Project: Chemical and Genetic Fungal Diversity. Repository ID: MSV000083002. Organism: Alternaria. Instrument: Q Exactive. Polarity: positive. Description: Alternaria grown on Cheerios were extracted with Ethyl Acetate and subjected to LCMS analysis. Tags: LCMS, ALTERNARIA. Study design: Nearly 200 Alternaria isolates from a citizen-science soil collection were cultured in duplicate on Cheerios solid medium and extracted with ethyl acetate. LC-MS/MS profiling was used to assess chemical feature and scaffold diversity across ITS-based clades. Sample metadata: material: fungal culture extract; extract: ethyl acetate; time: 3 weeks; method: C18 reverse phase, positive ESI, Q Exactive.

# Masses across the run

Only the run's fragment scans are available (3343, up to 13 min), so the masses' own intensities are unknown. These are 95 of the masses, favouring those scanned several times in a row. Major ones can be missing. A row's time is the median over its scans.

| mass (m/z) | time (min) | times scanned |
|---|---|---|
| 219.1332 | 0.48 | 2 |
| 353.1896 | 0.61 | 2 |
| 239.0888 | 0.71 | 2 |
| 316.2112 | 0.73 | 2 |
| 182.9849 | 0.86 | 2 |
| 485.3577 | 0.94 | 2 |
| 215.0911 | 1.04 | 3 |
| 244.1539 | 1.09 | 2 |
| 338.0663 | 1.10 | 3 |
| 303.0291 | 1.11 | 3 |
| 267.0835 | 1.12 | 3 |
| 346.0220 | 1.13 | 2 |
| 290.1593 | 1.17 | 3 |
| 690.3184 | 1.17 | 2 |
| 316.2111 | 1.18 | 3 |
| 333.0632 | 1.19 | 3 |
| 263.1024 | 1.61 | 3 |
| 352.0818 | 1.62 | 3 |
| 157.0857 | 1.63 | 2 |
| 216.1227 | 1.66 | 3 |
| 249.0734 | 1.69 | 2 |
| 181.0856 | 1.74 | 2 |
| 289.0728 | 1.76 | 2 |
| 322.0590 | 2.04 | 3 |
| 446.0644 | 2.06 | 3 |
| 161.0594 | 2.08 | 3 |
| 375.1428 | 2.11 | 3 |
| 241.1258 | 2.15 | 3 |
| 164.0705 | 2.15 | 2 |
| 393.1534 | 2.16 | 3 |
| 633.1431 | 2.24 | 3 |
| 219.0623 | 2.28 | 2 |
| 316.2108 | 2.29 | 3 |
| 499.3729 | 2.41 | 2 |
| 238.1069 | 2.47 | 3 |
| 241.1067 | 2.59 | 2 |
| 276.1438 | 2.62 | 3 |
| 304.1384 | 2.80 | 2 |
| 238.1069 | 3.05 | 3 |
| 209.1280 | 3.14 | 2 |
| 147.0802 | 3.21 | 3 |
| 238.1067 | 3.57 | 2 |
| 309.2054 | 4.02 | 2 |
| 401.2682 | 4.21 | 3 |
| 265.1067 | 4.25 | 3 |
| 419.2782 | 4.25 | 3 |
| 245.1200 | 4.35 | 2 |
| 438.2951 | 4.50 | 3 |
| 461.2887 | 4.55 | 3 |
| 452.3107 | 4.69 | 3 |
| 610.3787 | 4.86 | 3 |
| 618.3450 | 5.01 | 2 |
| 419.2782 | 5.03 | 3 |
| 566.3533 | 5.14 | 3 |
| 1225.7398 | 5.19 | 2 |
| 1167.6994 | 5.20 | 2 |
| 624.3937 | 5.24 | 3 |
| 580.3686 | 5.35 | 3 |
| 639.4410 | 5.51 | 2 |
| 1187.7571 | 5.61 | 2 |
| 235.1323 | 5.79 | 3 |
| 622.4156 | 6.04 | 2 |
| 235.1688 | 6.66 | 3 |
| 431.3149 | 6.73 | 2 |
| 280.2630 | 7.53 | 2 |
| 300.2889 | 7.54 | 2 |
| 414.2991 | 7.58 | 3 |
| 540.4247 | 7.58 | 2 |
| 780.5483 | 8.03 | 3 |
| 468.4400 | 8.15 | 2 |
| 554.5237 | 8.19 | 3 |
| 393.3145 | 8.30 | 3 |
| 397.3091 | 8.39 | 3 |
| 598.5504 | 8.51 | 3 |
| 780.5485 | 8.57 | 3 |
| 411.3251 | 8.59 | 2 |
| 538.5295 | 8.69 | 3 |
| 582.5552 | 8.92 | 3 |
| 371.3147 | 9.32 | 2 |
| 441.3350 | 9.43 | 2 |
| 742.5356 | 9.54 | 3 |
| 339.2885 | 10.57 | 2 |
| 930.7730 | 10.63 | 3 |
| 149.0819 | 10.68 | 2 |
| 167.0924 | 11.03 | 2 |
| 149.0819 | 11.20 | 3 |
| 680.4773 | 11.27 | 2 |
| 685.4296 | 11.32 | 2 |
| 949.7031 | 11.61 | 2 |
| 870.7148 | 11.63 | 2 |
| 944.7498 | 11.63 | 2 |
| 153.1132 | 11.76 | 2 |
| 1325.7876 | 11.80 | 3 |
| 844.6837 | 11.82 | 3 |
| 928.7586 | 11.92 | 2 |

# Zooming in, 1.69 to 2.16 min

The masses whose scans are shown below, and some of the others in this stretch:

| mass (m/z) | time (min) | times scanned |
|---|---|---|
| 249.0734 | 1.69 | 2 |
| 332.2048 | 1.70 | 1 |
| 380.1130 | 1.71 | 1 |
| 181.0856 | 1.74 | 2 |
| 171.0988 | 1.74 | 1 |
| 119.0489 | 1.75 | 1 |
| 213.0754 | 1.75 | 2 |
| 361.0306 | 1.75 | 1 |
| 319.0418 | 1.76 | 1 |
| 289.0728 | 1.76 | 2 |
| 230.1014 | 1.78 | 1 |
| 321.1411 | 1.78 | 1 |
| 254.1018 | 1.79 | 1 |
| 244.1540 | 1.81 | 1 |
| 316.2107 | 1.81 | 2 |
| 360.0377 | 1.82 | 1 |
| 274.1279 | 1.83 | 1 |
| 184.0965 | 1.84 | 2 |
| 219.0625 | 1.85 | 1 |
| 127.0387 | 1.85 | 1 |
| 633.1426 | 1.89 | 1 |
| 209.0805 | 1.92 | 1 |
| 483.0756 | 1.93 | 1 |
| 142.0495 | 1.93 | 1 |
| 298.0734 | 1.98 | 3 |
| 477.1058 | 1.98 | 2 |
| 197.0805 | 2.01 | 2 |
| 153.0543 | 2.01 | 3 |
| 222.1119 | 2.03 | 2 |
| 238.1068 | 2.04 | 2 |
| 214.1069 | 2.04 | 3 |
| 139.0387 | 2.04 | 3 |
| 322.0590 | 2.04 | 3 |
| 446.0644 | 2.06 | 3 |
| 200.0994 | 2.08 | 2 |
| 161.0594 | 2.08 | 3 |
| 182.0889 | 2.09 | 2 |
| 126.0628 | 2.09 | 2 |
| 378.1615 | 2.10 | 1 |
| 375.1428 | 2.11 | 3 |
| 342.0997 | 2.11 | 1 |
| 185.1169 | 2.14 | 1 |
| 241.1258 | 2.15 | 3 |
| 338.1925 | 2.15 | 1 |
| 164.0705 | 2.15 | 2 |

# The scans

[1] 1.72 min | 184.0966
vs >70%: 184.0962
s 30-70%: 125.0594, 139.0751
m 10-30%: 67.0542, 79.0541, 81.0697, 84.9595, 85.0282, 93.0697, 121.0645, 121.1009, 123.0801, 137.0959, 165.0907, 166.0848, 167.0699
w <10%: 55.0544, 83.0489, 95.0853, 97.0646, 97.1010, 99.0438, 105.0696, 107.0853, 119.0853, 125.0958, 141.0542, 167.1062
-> Likely formula C9H13NO3 ([M+H]+, ion C9H14NO3+). Confidence 0.89.
Peak formulas, by exact mass:
  184.0962 C9H14NO3+ (precursor)
  167.0699 C9H11O3+ loss of NH3
  141.0542 C7H9O3+ loss of C2H5N
  139.0751 C8H11O2+ loss of CH3NO
  125.0958 C8H13O+ loss of CHNO2
  125.0594 C7H9O2+ loss of C2H5NO
  123.0801 C8H11O+ loss of CH3NO2
  121.0645 C8H9O+ loss of CH5NO2
  107.0853 C8H11+ loss of CH3NO3
  105.0696 C8H9+ loss of CH5NO3
  99.0438 C5H7O2+ loss of C4H7NO
  97.1010 C7H13+ loss of C2HNO3
  97.0646 C6H9O+ loss of C3H5NO2
  95.0853 C7H11+ loss of C2H3NO3
  93.0697 C7H9+ loss of C2H5NO3
  85.0282 C4H5O2+ loss of C5H9NO
  83.0489 C5H7O+
  81.0697 C6H9+
  79.0541 C6H7+
  67.0542 C5H7+
  55.0544 C4H7+
Ranked candidates for C9H13NO3 [M+H]+:
  0.19 3-Aipta, CC(=O)C1=C(O)C(C(C)C)NC1=O
  0.81 not listed

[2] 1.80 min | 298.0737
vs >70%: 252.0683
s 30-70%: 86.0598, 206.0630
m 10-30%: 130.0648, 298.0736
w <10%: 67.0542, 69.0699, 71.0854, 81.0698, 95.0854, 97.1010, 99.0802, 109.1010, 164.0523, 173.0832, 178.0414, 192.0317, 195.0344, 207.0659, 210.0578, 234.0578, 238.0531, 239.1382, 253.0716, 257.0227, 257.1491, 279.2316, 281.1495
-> Likely formula C13H15NO5S ([M+H]+, ion C13H16NO5S+). Confidence 0.90.
Peak formulas, by exact mass:
  298.0736 C13H16NO5S+ (precursor)
  252.0683 C12H14NO3S+ loss of CH2O2
  234.0578 C12H12NO2S+ loss of CH2O2 + H2O
  210.0578 C10H12NO2S+ loss of C3H4O3
  206.0630 C11H12NOS+ loss of C2H4O4
  192.0317 C6H10NO4S+
  164.0523 C9H10NS+
  130.0648 C9H8N+
  99.0802 C6H11O+
  95.0854 C7H11+
  86.0598 C4H8NO+
  81.0698 C6H9+
  71.0854 C5H11+

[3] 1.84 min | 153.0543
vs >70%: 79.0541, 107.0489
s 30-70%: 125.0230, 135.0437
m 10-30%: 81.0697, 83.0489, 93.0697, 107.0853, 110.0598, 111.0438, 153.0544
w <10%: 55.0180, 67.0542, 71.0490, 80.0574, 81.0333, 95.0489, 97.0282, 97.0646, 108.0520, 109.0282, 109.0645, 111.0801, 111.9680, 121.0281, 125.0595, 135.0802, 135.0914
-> The ion is C8H9O3+. Confidence 1.00.
Peak formulas, by exact mass:
  153.0544 C8H9O3+ (precursor)
  135.0437 C8H7O2+ loss of H2O
  125.0595 C7H9O2+ loss of CO
  125.0230 C6H5O3+ loss of C2H4
  121.0281 C7H5O2+ loss of CH4O
  111.0438 C6H7O2+ loss of C2H2O
  109.0645 C7H9O+ loss of CO2
  109.0282 C6H5O2+ loss of C2H4O
  107.0489 C7H7O+ loss of CH2O2
  97.0646 C6H9O+ loss of C2O2
  97.0282 C5H5O2+ loss of C3H4O
  95.0489 C6H7O+ loss of C2H2O2
  83.0489 C5H7O+ loss of C3H2O2
  81.0697 C6H9+ loss of C2O3
  81.0333 C5H5O+ loss of C3H4O2
  79.0541 C6H7+ loss of C2H2O3
  67.0542 C5H7+ loss of C3H2O3

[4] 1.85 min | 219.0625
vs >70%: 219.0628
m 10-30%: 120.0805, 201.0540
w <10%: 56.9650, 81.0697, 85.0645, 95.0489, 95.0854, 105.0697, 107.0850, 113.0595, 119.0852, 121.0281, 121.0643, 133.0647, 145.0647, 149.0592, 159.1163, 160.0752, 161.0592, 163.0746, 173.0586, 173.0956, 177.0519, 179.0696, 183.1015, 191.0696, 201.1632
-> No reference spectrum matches. Formula: undetermined. Mass differences fit C2H2O to 177.0519. Fragments with one fitting formula: 121.0643 C8H9O+, 119.0852 C9H11+, 113.0595 C6H9O2+, 107.0850 C8H11+, 105.0697 C8H9+, 95.0854 C7H11+, 95.0489 C6H7O+, 85.0645 C5H9O+, 81.0697 C6H9+.

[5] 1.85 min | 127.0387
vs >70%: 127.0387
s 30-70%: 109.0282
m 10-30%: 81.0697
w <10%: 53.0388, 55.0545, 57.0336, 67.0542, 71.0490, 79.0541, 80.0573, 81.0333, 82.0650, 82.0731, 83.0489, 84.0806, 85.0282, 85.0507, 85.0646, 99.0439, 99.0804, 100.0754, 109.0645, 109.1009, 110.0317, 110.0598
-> The ion is C6H7O3+. Confidence 1.00.
Peak formulas, by exact mass:
  127.0387 C6H7O3+ (precursor)
  109.0282 C6H5O2+ loss of H2O
  99.0439 C5H7O2+ loss of CO
  85.0282 C4H5O2+ loss of C2H2O
  83.0489 C5H7O+ loss of CO2
  81.0333 C5H5O+ loss of CH2O2
  71.0490 C4H7O+ loss of C2O2
  57.0336 C3H5O+ loss of C3H2O2
  55.0545 C4H7+ loss of C2O3
  53.0388 C4H5+ loss of C2H2O3

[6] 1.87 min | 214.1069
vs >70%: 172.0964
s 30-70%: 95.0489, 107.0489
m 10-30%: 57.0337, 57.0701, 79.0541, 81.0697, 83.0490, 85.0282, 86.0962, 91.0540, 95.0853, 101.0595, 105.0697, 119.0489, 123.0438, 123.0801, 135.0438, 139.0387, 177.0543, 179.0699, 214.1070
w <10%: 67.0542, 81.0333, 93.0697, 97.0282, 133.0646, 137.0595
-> The ion is C10H16NO4+. Confidence 1.00.
Peak formulas, by exact mass:
  214.1070 C10H16NO4+ (precursor)
  179.0699 C10H11O3+ loss of H2O + NH3
  172.0964 C8H14NO3+ loss of C2H2O
  139.0387 C7H7O3+ loss of C3H9NO
  137.0595 C8H9O2+ loss of C2H7NO2
  135.0438 C8H7O2+
  133.0646 C9H9O+
  123.0801 C8H11O+ loss of C2H5NO3
  123.0438 C7H7O2+ loss of C3H9NO2
  119.0489 C8H7O+
  107.0489 C7H7O+
  105.0697 C8H9+
  101.0595 C5H9O2+
  97.0282 C5H5O2+
  95.0853 C7H11+
  95.0489 C6H7O+
  93.0697 C7H9+
  91.0540 C7H7+
  85.0282 C4H5O2+
  83.0490 C5H7O+
  81.0697 C6H9+
  81.0333 C5H5O+
  79.0541 C6H7+
  67.0542 C5H7+
  57.0701 C4H9+
  57.0337 C3H5O+

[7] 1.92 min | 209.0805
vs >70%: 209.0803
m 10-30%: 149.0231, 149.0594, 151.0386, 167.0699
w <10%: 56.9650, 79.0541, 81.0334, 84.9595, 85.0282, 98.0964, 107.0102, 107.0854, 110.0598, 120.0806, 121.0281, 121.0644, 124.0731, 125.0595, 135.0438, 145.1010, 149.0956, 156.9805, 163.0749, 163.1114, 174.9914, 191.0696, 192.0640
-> Precursor ion composition C11H13O4+; no structure assigned.
Peak formulas, by exact mass:
  209.0803 C11H13O4+ (precursor)
  191.0696 C11H11O3+ loss of H2O
  167.0699 C9H11O3+ loss of C2H2O
  163.0749 C10H11O2+ loss of CH2O2
  151.0386 C8H7O3+ loss of C3H6O
  149.0594 C9H9O2+ loss of C2H4O2
  149.0231 C8H5O3+ loss of C3H8O
  135.0438 C8H7O2+ loss of C3H6O2
  125.0595 C7H9O2+ loss of C4H4O2
  121.0644 C8H9O+ loss of C3H4O3
  121.0281 C7H5O2+ loss of C4H8O2
  107.0854 C8H11+
  85.0282 C4H5O2+
  81.0334 C5H5O+
  79.0541 C6H7+

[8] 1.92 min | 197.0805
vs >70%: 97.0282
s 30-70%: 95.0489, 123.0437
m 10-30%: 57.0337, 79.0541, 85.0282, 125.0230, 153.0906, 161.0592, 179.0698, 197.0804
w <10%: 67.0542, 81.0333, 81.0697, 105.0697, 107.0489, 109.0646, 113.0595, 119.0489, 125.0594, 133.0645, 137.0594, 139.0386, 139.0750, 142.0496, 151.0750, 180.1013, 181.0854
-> The ion is C10H13O4+. Confidence 1.00.
Peak formulas, by exact mass:
  197.0804 C10H13O4+ (precursor)
  179.0698 C10H11O3+ loss of H2O
  161.0592 C10H9O2+ loss of 2 H2O
  153.0906 C9H13O2+ loss of CO2
  151.0750 C9H11O2+ loss of CH2O2
  139.0750 C8H11O2+ loss of C2H2O2
  139.0386 C7H7O3+ loss of C3H6O
  137.0594 C8H9O2+ loss of C2H4O2
  133.0645 C9H9O+ loss of CH2O2 + H2O
  125.0594 C7H9O2+ loss of C3H4O2
  125.0230 C6H5O3+ loss of C4H8O
  123.0437 C7H7O2+ loss of C3H6O2
  119.0489 C8H7O+ loss of C2H6O3
  109.0646 C7H9O+ loss of C3H4O3
  107.0489 C7H7O+ loss of C3H6O3
  105.0697 C8H9+ loss of C2H4O4
  97.0282 C5H5O2+
  95.0489 C6H7O+
  85.0282 C4H5O2+
  81.0697 C6H9+
  81.0333 C5H5O+
  79.0541 C6H7+
  67.0542 C5H7+
  57.0337 C3H5O+

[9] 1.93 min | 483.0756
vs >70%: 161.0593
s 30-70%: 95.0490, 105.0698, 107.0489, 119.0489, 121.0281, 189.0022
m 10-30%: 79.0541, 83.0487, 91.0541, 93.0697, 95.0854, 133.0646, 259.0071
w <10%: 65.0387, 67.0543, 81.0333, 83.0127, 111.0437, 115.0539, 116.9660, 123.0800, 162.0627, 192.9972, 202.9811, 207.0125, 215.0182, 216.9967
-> Formula only (level 4): ion C20H19O14+; adduct uncertain.
Peak formulas, by exact mass:
  259.0071 C9H7O9+
  216.9967 C7H5O8+
  215.0182 C8H7O7+
  207.0125 C6H7O8+
  192.9972 C5H5O8+
  189.0022 C6H5O7+
  161.0593 C10H9O2+
  133.0646 C9H9O+
  123.0800 C8H11O+
  121.0281 C7H5O2+
  119.0489 C8H7O+
  115.0539 C9H7+
  111.0437 C6H7O2+
  107.0489 C7H7O+
  105.0698 C8H9+
  95.0854 C7H11+
  95.0490 C6H7O+
  93.0697 C7H9+
  91.0541 C7H7+
  83.0487 C5H7O+
  83.0127 C4H3O2+
  81.0333 C5H5O+
  79.0541 C6H7+
  67.0543 C5H7+
  65.0387 C5H5+

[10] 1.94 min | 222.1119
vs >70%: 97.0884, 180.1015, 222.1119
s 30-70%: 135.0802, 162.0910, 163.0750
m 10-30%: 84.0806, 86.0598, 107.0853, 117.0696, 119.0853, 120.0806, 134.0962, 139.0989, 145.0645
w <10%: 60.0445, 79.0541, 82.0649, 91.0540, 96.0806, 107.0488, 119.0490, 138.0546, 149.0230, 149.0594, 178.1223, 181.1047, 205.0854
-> The ion is C12H16NO3+. Confidence 1.00.
Peak formulas, by exact mass:
  222.1119 C12H16NO3+ (precursor)
  205.0854 C12H13O3+ loss of NH3
  180.1015 C10H14NO2+ loss of C2H2O
  178.1223 C11H16NO+ loss of CO2
  163.0750 C10H11O2+ loss of C2H5NO
  162.0910 C10H12NO+ loss of C2H4O2
  149.0594 C9H9O2+ loss of C3H7NO
  149.0230 C8H5O3+ loss of C4H11N
  145.0645 C10H9O+ loss of C2H7NO2
  138.0546 C7H8NO2+ loss of C5H8O
  135.0802 C9H11O+ loss of C3H5NO2
  134.0962 C9H12N+ loss of C3H4O3
  120.0806 C8H10N+
  119.0853 C9H11+
  119.0490 C8H7O+
  117.0696 C9H9+
  107.0853 C8H11+
  107.0488 C7H7O+
  96.0806 C6H10N+
  91.0540 C7H7+
  86.0598 C4H8NO+
  84.0806 C5H10N+
  82.0649 C5H8N+
  79.0541 C6H7+
  60.0445 C2H6NO+

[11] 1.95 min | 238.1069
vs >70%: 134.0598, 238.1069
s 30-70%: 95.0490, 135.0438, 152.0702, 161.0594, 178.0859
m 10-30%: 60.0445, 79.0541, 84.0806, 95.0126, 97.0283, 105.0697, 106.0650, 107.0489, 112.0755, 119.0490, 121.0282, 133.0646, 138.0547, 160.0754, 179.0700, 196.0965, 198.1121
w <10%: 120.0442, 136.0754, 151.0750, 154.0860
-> The ion is C12H16NO4+. Confidence 0.99.
Peak formulas, by exact mass:
  238.1069 C12H16NO4+ (precursor)
  196.0965 C10H14NO3+ loss of C2H2O
  179.0700 C10H11O3+ loss of C2H5NO
  178.0859 C10H12NO2+ loss of C2H4O2
  161.0594 C10H9O2+ loss of C2H7NO2
  160.0754 C10H10NO+ loss of C2H6O3
  154.0860 C8H12NO2+ loss of C4H4O2
  152.0702 C8H10NO2+ loss of C4H6O2
  151.0750 C9H11O2+ loss of C3H5NO2
  138.0547 C7H8NO2+
  136.0754 C8H10NO+
  135.0438 C8H7O2+
  134.0598 C8H8NO+
  133.0646 C9H9O+
  121.0282 C7H5O2+
  120.0442 C7H6NO+
  119.0490 C8H7O+
  112.0755 C6H10NO+
  107.0489 C7H7O+
  106.0650 C7H8N+
  105.0697 C8H9+
  97.0283 C5H5O2+
  95.0490 C6H7O+
  95.0126 C5H3O2+
  84.0806 C5H10N+
  79.0541 C6H7+
  60.0445 C2H6NO+

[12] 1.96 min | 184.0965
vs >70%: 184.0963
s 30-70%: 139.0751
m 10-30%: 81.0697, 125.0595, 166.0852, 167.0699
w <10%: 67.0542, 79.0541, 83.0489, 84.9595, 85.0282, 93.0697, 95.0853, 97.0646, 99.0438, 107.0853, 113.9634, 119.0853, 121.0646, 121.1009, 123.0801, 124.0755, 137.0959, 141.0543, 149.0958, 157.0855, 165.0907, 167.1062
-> Likely formula C9H13NO3 ([M+H]+, ion C9H14NO3+). Confidence 0.91.
Peak formulas, by exact mass:
  184.0963 C9H14NO3+ (precursor)
  167.0699 C9H11O3+ loss of NH3
  166.0852 C9H12NO2+ loss of H2O
  157.0855 C8H13O3+ loss of HCN
  141.0543 C7H9O3+ loss of C2H5N
  139.0751 C8H11O2+ loss of CH3NO
  125.0595 C7H9O2+ loss of C2H5NO
  124.0755 C7H10NO+ loss of C2H4O2
  123.0801 C8H11O+ loss of CH3NO2
  121.0646 C8H9O+ loss of CH5NO2
  107.0853 C8H11+ loss of CH3NO3
  99.0438 C5H7O2+ loss of C4H7NO
  97.0646 C6H9O+ loss of C3H5NO2
  95.0853 C7H11+ loss of C2H3NO3
  93.0697 C7H9+ loss of C2H5NO3
  85.0282 C4H5O2+ loss of C5H9NO
  83.0489 C5H7O+
  81.0697 C6H9+
  79.0541 C6H7+
  67.0542 C5H7+
Ranked candidates for C9H13NO3 [M+H]+:
  0.20 3-Aipta, CC(=O)C1=C(O)C(C(C)C)NC1=O
  0.80 not listed

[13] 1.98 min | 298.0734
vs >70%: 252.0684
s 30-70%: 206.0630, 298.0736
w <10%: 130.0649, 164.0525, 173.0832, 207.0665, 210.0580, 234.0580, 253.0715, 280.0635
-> Likely formula C13H15NO5S ([M+H]+, ion C13H16NO5S+). Confidence 0.91.
Peak formulas, by exact mass:
  298.0736 C13H16NO5S+ (precursor)
  252.0684 C12H14NO3S+ loss of CH2O2
  234.0580 C12H12NO2S+ loss of CH2O2 + H2O
  210.0580 C10H12NO2S+ loss of C3H4O3
  206.0630 C11H12NOS+ loss of C2H4O4
  164.0525 C9H10NS+
  130.0649 C9H8N+

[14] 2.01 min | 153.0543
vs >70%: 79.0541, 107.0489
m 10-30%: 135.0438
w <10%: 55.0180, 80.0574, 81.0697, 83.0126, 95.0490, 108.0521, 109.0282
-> Likely formula C8H8O3 ([M+H]+, ion C8H9O3+). Confidence 0.94.
Peak formulas, by exact mass:
  135.0438 C8H7O2+ loss of H2O
  109.0282 C6H5O2+ loss of C2H4O
  107.0489 C7H7O+ loss of CH2O2
  95.0490 C6H7O+ loss of C2H2O2
  79.0541 C6H7+ loss of C2H2O3
Ranked candidates for C8H8O3 [M+H]+:
  0.06 6,8a-dihydro-4aH-pyrano[3,2-b]pyran-2-one, O=C1C=CC2OCC=CC2O1
  0.06 CC1OC1C=C1C=CC(=O)O1 (in silico)
  0.03 5-[(E)-4-hydroxybut-2-enylidene]furan-2-one, O=C1C=CC(=CC=CCO)O1
  0.85 not listed

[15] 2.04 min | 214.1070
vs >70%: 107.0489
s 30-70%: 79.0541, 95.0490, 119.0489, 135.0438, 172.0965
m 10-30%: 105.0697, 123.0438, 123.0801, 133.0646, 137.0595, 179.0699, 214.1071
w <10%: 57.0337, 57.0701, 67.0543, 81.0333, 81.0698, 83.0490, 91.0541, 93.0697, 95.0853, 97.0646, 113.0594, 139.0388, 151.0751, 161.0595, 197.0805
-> The ion is C10H16NO4+. Confidence 1.00.
Peak formulas, by exact mass:
  214.1071 C10H16NO4+ (precursor)
  197.0805 C10H13O4+ loss of NH3
  179.0699 C10H11O3+ loss of H2O + NH3
  172.0965 C8H14NO3+ loss of C2H2O
  161.0595 C10H9O2+ loss of 2 H2O + NH3
  151.0751 C9H11O2+ loss of CH5NO2
  139.0388 C7H7O3+ loss of C3H9NO
  137.0595 C8H9O2+ loss of C2H7NO2
  135.0438 C8H7O2+
  133.0646 C9H9O+
  123.0801 C8H11O+ loss of C2H5NO3
  123.0438 C7H7O2+ loss of C3H9NO2
  119.0489 C8H7O+
  113.0594 C6H9O2+
  107.0489 C7H7O+
  105.0697 C8H9+
  97.0646 C6H9O+
  95.0853 C7H11+
  95.0490 C6H7O+
  93.0697 C7H9+
  91.0541 C7H7+
  83.0490 C5H7O+
  81.0698 C6H9+
  81.0333 C5H5O+
  79.0541 C6H7+
  67.0543 C5H7+
  57.0701 C4H9+
  57.0337 C3H5O+

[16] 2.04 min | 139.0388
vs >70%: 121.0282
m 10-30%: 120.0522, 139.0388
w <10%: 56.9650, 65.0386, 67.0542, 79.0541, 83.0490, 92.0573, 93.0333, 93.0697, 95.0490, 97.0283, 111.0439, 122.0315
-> The ion is C7H7O3+. Confidence 1.00.
Peak formulas, by exact mass:
  139.0388 C7H7O3+ (precursor)
  121.0282 C7H5O2+ loss of H2O
  95.0490 C6H7O+ loss of CO2
  93.0333 C6H5O+ loss of CH2O2
  65.0386 C5H5+ loss of C2H2O3

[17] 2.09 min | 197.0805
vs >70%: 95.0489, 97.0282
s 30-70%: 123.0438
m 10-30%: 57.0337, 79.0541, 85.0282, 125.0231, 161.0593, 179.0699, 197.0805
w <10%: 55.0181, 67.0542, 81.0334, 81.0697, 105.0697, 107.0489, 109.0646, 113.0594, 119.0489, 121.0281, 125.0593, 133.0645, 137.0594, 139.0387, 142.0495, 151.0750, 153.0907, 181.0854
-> The ion is C10H13O4+. Confidence 1.00.
Peak formulas, by exact mass:
  197.0805 C10H13O4+ (precursor)
  179.0699 C10H11O3+ loss of H2O
  161.0593 C10H9O2+ loss of 2 H2O
  153.0907 C9H13O2+ loss of CO2
  151.0750 C9H11O2+ loss of CH2O2
  137.0594 C8H9O2+ loss of C2H4O2
  133.0645 C9H9O+ loss of CH2O2 + H2O
  125.0231 C6H5O3+ loss of C4H8O
  123.0438 C7H7O2+ loss of C3H6O2
  119.0489 C8H7O+ loss of C2H6O3
  113.0594 C6H9O2+ loss of C4H4O2
  109.0646 C7H9O+ loss of C3H4O3
  107.0489 C7H7O+ loss of C3H6O3
  105.0697 C8H9+ loss of C2H4O4
  97.0282 C5H5O2+
  95.0489 C6H7O+
  85.0282 C4H5O2+
  81.0697 C6H9+
  81.0334 C5H5O+
  79.0541 C6H7+
  67.0542 C5H7+
  57.0337 C3H5O+

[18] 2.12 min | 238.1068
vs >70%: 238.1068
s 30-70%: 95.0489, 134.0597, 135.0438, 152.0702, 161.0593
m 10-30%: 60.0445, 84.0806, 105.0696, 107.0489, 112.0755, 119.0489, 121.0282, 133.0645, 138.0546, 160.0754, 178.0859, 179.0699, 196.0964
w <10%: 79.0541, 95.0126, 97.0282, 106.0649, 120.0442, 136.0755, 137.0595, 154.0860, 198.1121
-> The ion is C12H16NO4+. Confidence 0.99.
Peak formulas, by exact mass:
  238.1068 C12H16NO4+ (precursor)
  196.0964 C10H14NO3+ loss of C2H2O
  179.0699 C10H11O3+ loss of C2H5NO
  178.0859 C10H12NO2+ loss of C2H4O2
  161.0593 C10H9O2+ loss of C2H7NO2
  160.0754 C10H10NO+ loss of C2H6O3
  154.0860 C8H12NO2+ loss of C4H4O2
  152.0702 C8H10NO2+ loss of C4H6O2
  138.0546 C7H8NO2+
  137.0595 C8H9O2+
  136.0755 C8H10NO+
  135.0438 C8H7O2+
  134.0597 C8H8NO+
  133.0645 C9H9O+
  121.0282 C7H5O2+
  120.0442 C7H6NO+
  119.0489 C8H7O+
  112.0755 C6H10NO+
  107.0489 C7H7O+
  106.0649 C7H8N+
  105.0696 C8H9+
  97.0282 C5H5O2+
  95.0489 C6H7O+
  95.0126 C5H3O2+
  84.0806 C5H10N+
  79.0541 C6H7+
  60.0445 C2H6NO+

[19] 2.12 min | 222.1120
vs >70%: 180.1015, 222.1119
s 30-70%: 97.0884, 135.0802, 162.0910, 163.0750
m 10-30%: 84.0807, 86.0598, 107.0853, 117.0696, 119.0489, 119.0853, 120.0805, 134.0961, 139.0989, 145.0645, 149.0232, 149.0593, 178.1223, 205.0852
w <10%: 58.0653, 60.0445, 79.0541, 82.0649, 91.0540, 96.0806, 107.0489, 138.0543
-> The ion is C12H16NO3+. Confidence 1.00.
Peak formulas, by exact mass:
  222.1119 C12H16NO3+ (precursor)
  205.0852 C12H13O3+ loss of NH3
  180.1015 C10H14NO2+ loss of C2H2O
  178.1223 C11H16NO+ loss of CO2
  163.0750 C10H11O2+ loss of C2H5NO
  162.0910 C10H12NO+ loss of C2H4O2
  149.0593 C9H9O2+ loss of C3H7NO
  149.0232 C8H5O3+ loss of C4H11N
  145.0645 C10H9O+ loss of C2H7NO2
  138.0543 C7H8NO2+ loss of C5H8O
  135.0802 C9H11O+ loss of C3H5NO2
  134.0961 C9H12N+ loss of C3H4O3
  120.0805 C8H10N+
  119.0853 C9H11+
  119.0489 C8H7O+
  117.0696 C9H9+
  107.0853 C8H11+
  107.0489 C7H7O+
  96.0806 C6H10N+
  91.0540 C7H7+
  86.0598 C4H8NO+
  84.0807 C5H10N+
  82.0649 C5H8N+
  79.0541 C6H7+
  60.0445 C2H6NO+
  58.0653 C3H8N+

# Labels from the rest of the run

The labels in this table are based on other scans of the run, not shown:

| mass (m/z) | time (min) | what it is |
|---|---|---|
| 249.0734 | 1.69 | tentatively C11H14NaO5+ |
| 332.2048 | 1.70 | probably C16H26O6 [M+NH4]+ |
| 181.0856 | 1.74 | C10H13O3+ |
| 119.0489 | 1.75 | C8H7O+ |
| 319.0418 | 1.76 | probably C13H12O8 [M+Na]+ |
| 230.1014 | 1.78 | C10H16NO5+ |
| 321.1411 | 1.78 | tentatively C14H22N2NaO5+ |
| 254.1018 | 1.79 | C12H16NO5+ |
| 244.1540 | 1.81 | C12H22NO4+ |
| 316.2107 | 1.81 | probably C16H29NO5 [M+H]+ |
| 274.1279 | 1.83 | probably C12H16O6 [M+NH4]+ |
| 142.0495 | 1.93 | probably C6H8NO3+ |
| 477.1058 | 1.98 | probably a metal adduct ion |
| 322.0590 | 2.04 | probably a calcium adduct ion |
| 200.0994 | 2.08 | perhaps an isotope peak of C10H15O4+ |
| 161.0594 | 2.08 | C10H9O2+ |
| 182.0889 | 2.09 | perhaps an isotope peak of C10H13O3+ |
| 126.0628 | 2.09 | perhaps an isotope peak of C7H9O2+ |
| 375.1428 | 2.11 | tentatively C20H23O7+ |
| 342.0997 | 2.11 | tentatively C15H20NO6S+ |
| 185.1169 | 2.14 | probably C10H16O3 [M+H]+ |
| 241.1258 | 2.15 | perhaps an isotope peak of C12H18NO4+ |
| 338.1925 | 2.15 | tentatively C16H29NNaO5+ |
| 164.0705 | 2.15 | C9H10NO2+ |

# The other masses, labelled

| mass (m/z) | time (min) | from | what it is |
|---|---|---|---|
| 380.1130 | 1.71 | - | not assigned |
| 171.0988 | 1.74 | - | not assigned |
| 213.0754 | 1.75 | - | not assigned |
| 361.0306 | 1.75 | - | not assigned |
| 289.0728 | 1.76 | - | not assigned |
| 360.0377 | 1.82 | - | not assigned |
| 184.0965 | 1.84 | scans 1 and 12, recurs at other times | probably C9H13NO3 [M+H]+ (perhaps background, or a peak's tail) |
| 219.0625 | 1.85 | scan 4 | not assigned |
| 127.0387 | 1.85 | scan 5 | C6H7O3+ |
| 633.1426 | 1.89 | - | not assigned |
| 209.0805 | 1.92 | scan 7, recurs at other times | C11H13O4+ (perhaps background, or a peak's tail) |
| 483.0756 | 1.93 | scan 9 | C20H19O14+ |
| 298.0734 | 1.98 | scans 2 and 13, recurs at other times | probably C13H15NO5S [M+H]+ (perhaps background, or a peak's tail) |
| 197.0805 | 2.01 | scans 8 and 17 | C10H13O4+ |
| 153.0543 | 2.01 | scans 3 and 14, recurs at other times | probably C8H8O3 [M+H]+ (perhaps background, or a peak's tail) |
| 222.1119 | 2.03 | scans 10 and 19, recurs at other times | C12H16NO3+ (perhaps background, or a peak's tail) |
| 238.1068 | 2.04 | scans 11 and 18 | C12H16NO4+ |
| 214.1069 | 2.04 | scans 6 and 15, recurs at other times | C10H16NO4+ (perhaps background, or a peak's tail) |
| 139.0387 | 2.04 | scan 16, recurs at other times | C7H7O3+ (perhaps background, or a peak's tail) |
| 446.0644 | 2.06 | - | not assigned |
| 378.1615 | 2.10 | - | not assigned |